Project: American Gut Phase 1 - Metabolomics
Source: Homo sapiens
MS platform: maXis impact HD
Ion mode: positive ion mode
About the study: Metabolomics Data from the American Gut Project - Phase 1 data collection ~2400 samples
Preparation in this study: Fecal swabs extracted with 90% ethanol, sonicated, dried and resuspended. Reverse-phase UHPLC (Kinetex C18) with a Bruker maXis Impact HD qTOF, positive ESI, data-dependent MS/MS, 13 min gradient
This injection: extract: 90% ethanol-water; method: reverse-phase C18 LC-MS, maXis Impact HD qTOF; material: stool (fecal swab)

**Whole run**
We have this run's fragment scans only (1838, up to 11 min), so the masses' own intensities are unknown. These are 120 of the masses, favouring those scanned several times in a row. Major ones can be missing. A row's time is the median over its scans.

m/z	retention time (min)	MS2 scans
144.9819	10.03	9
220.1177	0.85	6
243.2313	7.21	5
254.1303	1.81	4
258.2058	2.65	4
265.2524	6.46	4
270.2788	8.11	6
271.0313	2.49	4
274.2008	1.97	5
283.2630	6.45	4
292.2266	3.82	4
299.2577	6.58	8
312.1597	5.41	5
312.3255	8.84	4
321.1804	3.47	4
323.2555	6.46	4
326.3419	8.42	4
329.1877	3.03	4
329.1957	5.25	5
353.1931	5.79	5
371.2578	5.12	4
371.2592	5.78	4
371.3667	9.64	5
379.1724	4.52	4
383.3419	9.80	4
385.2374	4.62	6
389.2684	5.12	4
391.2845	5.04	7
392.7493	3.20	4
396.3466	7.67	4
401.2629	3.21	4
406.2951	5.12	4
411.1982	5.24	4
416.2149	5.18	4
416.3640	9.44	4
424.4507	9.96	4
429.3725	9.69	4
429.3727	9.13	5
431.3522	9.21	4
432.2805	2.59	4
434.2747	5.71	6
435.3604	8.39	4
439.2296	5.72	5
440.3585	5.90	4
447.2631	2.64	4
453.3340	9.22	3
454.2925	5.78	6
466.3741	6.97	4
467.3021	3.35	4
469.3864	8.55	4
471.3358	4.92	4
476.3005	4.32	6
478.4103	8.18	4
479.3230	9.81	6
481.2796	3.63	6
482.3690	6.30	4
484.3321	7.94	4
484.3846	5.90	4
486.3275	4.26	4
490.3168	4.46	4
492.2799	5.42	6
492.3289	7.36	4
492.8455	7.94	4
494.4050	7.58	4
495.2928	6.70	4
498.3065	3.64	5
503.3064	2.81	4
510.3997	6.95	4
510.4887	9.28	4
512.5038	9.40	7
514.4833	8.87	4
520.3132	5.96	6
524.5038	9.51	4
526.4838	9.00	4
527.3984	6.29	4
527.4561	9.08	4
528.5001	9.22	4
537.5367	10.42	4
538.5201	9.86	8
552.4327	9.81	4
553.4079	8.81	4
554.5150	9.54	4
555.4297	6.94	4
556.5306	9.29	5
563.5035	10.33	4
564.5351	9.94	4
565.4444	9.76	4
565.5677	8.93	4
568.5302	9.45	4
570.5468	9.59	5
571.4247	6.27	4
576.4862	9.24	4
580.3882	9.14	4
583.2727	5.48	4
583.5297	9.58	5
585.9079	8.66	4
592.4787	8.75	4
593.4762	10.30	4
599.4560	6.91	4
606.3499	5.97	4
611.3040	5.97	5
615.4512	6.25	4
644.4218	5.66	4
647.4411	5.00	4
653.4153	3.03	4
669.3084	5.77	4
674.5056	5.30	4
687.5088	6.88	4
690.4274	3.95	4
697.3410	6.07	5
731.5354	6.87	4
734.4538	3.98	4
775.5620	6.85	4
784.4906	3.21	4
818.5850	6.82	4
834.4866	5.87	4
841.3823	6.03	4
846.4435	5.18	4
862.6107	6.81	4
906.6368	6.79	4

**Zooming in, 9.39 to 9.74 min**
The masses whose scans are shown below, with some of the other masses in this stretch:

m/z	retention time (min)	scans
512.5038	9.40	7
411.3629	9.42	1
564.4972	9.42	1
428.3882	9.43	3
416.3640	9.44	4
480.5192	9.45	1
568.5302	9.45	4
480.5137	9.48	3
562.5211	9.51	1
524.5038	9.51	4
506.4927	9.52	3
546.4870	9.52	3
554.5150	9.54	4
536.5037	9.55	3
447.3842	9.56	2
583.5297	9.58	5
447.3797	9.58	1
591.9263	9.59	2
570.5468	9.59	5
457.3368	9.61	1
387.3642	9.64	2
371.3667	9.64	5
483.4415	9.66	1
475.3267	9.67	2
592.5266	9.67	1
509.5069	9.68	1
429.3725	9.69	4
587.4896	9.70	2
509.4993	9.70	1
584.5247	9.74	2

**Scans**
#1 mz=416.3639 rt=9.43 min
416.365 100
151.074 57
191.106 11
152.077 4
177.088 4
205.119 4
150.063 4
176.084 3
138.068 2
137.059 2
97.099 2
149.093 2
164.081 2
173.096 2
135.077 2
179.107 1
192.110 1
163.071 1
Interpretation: Candidate ion formulas, none certain: C26H46N3O+ 0.11. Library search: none.

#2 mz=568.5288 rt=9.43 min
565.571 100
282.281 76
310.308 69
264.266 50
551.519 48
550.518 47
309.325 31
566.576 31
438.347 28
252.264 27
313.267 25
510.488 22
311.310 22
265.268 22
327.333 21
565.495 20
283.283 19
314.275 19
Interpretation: The ion is C35H70NO4+. A better scan would help confirm this. Much of the strong signal is not assigned to this ion.

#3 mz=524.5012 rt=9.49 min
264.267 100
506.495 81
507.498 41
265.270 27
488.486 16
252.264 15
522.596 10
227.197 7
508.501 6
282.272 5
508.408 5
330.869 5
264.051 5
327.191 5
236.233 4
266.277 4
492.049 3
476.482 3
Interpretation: Ion C33H66NO3+, likely [M+H]+ of C33H65NO3; structure open. Class: Sphingolipids. A better scan would help confirm this.
Annotated peaks:
- 264.267 = C18H34N+

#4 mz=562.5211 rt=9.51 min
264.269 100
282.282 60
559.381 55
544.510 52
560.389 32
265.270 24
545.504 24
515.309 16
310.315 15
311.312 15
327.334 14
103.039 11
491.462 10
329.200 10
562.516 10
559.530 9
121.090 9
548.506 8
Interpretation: The ion is C36H68NO3+. A better scan would help confirm this.

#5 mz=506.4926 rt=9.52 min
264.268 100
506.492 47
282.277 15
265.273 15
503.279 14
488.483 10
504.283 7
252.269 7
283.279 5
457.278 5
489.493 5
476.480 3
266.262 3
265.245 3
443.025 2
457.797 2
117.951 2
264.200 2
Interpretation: Comes out with scan 3, and together they fit one molecule, C33H65NO3, as [M+H]+ there and [M+H-H2O]+ here. So this ion is probably C33H64NO2+.
Annotated peaks:
- 506.492 = C33H64NO2+ (precursor)
- 488.483 = C33H62NO+
- 282.277 = C18H36NO+
- 264.268 = C18H34N+
- 252.269 = C17H34N+

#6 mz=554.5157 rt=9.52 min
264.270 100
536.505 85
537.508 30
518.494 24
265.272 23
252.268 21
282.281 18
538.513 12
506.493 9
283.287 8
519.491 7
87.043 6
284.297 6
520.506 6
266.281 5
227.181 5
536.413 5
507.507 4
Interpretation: The ion is C34H68NO4+. A better scan would help confirm this.

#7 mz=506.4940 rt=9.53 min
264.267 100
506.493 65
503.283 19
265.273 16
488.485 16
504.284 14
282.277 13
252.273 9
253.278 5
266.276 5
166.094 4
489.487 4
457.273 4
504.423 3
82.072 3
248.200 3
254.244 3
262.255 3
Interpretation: Appears at about the same time as scan 3, and together they fit one molecule, C33H65NO3, as [M+H]+ there and [M+H-H2O]+ here. That would make the ion C33H64NO2+.
Annotated peaks:
- 506.493 = C33H64NO2+ (precursor)
- 282.277 = C18H36NO+
- 264.267 = C18H34N+

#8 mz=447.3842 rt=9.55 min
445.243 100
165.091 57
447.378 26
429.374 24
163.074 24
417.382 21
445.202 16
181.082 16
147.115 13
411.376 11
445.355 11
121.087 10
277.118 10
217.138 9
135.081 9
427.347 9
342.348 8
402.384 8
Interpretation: Ion formula probably C29H51O3+.

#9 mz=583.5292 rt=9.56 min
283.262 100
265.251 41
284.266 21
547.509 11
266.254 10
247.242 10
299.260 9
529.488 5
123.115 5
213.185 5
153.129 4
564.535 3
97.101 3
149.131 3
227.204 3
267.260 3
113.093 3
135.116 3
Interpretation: Ion C36H71O5+, likely [M+H]+ of C36H70O5; structure open. A better scan would help confirm this.
Structure candidates for C36H70O5 [M+H]+, most likely first:
- 12-(7-hydroxyoctadecanoyloxy)octadecanoic acid, CCCCCCCCCCCC(O)CCCCCC(=O)OC(CCCCCC)CCCCCCCCCCC(=O)O 34%
- 12-(12-hydroxyoctadecanoyloxy)octadecanoic acid, CCCCCCC(O)CCCCCCCCCCC(=O)OC(CCCCCC)CCCCCCCCCCC(=O)O 22%
- 4-(12-hydroxyoctadecanoyloxy)octadecanoic acid, CCCCCCCCCCCCCCC(CCC(=O)O)OC(=O)CCCCCCCCCCC(O)CCCCCC 3%
- something else 41%
Annotated peaks:
- 547.509 = C36H67O3+
- 283.262 = C18H35O2+
- 265.251 = C18H33O+
- 247.242 = C18H31+

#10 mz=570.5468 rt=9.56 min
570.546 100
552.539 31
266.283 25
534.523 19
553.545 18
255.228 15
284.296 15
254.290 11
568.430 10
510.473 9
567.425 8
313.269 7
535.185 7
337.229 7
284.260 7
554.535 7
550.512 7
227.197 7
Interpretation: The ion is C35H72NO4+.

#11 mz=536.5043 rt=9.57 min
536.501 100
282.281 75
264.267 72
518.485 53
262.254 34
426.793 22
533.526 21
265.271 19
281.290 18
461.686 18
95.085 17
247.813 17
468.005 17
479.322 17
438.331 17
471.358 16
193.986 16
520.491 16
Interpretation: Ion formula probably C34H66NO3+.

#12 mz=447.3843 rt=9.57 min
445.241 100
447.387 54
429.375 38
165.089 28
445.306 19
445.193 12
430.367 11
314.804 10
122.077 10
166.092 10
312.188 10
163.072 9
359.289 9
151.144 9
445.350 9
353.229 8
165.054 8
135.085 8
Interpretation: Formula: undetermined. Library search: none.

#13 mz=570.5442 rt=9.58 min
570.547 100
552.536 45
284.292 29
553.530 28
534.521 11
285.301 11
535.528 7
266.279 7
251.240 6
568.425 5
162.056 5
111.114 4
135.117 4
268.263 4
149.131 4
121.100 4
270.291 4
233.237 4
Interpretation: The ion is C35H72NO4+. A better scan would help confirm this.

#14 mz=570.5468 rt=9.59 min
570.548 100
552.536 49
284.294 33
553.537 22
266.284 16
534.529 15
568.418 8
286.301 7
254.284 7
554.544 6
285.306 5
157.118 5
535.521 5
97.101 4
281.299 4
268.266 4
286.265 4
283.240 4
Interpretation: Neutral losses: H2O to 552.536. Candidate ion formulas, none certain: C35H72NO4+ 0.93. The first would be C35H71NO4 as [M+H]+. If C35H72NO4+: peaks explained: 552.536 C35H70NO3+, 284.294 C18H38NO+, 283.240 C21H31+, 266.284 C18H36N+, 254.284 C17H36N+, 97.101 C7H13+. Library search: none.

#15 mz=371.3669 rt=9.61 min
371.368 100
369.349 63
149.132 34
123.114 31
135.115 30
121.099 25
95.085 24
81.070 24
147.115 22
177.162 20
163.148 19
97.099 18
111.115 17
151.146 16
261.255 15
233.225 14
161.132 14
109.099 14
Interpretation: The ion is C27H47+. A better scan would help confirm this.

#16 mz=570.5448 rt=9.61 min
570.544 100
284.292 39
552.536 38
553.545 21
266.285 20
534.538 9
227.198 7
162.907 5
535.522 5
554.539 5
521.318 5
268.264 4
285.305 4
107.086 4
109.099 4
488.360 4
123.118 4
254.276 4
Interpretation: Ion formula probably C35H72NO4+.

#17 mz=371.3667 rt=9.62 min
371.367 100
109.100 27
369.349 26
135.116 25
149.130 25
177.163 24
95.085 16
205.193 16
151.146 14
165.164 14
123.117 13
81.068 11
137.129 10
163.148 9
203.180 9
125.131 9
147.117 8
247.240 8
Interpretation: The ion is C27H47+. A better scan would help confirm this.

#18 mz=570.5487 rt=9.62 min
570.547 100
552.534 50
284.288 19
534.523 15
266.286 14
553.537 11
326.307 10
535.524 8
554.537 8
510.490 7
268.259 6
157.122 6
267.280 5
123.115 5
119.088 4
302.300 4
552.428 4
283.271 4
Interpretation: The ion is C35H72NO4+. A better scan would help confirm this.

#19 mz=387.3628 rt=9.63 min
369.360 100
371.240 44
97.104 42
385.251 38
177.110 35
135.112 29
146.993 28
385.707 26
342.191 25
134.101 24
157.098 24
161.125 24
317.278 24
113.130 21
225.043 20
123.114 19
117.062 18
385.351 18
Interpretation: The ion is C27H47O+. A better scan would help confirm this.

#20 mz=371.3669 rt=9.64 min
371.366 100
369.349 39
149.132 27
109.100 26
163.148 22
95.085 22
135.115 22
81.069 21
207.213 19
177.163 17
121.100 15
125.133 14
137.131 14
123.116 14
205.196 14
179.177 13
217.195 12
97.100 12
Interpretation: The ion is C27H47+.
Annotated peaks:
- 371.366 = C27H47+ (precursor)
- 217.195 = C16H25+
- 177.163 = C13H21+
- 163.148 = C12H19+
- 149.132 = C11H17+
- 137.131 = C10H17+
- 123.116 = C9H15+
- 121.100 = C9H13+
- 109.100 = C8H13+
- 95.085 = C7H11+
- 81.069 = C6H9+

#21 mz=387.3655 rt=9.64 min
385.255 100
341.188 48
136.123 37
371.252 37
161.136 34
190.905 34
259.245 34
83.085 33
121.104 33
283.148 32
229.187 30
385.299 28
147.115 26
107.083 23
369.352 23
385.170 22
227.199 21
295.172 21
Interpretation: Ion formula probably C24H51OS+. A better scan would help confirm this.

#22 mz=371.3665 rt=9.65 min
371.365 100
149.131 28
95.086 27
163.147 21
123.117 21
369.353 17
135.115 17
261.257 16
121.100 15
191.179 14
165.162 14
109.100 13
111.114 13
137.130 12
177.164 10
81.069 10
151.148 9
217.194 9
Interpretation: The ion is C27H47+.
Annotated peaks:
- 371.365 = C27H47+ (precursor)
- 261.257 = C19H33+
- 217.194 = C16H25+
- 191.179 = C14H23+
- 163.147 = C12H19+
- 151.148 = C11H19+
- 149.131 = C11H17+
- 123.117 = C9H15+
- 121.100 = C9H13+
- 109.100 = C8H13+
- 81.069 = C6H9+

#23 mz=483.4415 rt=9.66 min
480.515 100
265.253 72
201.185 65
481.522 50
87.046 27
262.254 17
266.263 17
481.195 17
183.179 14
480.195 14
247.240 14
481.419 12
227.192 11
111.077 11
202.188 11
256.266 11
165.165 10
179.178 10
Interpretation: Ion formula probably C30H59O4+. Much of the strong signal is not assigned to this ion.

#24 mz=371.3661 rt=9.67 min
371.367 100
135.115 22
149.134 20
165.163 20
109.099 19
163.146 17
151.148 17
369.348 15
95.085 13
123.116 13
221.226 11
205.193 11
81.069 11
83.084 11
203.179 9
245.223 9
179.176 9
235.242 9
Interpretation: The ion is C27H47+. A better scan would help confirm this.

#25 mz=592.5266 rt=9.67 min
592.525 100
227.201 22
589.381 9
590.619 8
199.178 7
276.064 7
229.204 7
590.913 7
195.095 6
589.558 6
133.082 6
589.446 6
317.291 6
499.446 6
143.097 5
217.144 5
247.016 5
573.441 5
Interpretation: Ion formula probably C37H70NO4+. A better scan would help confirm this.

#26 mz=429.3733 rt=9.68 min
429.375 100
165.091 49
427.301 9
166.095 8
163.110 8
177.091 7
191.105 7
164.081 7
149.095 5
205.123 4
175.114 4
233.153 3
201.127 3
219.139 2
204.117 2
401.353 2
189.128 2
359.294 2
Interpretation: Candidate ion formulas, none certain: C29H49O2+ 0.93. If C29H49O2+: fragments: 359.294 C24H39O2+, 233.153 C15H21O2+, 201.127 C14H17O+, 191.105 C12H15O2+, 177.091 C11H13O2+, 165.091 C10H13O2+, 163.110 C11H15O+, 149.095 C10H13O+. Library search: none.

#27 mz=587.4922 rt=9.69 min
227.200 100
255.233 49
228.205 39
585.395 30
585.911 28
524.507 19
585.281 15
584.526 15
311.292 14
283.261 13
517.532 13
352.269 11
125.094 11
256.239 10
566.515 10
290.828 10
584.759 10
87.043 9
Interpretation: Fragments with one fitting formula: 87.043 C4H7O2+. Formula: undetermined. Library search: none.

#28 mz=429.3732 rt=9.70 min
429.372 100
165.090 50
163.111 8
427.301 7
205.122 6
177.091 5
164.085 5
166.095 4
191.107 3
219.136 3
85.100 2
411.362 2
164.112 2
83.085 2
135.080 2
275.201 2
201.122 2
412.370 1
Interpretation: The ion is C29H49O2+.
Annotated peaks:
- 429.372 = C29H49O2+ (precursor)
- 219.136 = C14H19O2+
- 205.122 = C13H17O2+
- 191.107 = C12H15O2+
- 177.091 = C11H13O2+
- 165.090 = C10H13O2+
- 163.111 = C11H15O+

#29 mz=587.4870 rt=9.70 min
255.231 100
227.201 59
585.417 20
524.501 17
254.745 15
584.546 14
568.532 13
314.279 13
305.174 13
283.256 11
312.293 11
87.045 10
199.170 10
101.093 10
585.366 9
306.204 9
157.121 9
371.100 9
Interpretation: Ion formula probably C34H67O7+.
Structure candidates for C34H66O7 [M+H]+, most likely first:
- CCCCCC(OCCCC)=C(COCOCOCC(OCCCC)=C(CCCCC)OCCCC)OCCCC 7%
- CCCCCCCCCC(OCC)=C(COCOCOCC(OCC)=C(CCCCCCCCC)OCC)OCC 6%
- something else 87%
Annotated peaks:
- 255.231 = C16H31O2+
- 227.201 = C14H27O2+
- 157.121 = C9H17O2+

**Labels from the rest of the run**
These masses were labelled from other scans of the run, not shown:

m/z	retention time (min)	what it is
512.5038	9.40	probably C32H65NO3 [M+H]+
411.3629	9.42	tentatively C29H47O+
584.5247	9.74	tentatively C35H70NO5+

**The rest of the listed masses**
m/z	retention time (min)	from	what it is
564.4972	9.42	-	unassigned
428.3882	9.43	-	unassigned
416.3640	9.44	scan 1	unassigned
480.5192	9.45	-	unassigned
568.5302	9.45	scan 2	probably C35H70NO4+ (the spectrum may be mixed)
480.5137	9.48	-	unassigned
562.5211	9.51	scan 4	probably C36H68NO3+
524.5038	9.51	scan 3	probably C33H65NO3 [M+H]+
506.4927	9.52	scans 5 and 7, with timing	probably [M+H-H2O]+ of the molecule that gives 524.5038 (C33H65NO3)
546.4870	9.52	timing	probably [M+Na]+ of the molecule that gives 524.5038 (C33H65NO3)
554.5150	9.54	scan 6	probably C34H68NO4+
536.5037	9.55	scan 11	tentatively C34H66NO3+
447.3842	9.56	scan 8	tentatively C29H51O3+
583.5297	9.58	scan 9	probably C36H70O5 [M+H]+
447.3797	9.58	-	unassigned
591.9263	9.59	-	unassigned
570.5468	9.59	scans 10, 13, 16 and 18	probably C35H72NO4+
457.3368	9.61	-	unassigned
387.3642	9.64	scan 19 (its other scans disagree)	probably C27H47O+
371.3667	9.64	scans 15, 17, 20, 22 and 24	probably C27H47+
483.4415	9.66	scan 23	tentatively C30H59O4+ (the spectrum may be mixed)
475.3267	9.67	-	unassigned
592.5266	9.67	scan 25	tentatively C37H70NO4+
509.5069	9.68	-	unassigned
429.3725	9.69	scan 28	C29H49O2+
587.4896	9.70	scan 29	tentatively C34H67O7+
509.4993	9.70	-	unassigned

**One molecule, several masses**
- At 9.51 min, 3 masses probably come from one molecule, C33H65NO3: 524.5038 [M+H]+, 546.4870 [M+Na]+ and 506.4927 [M+H-H2O]+.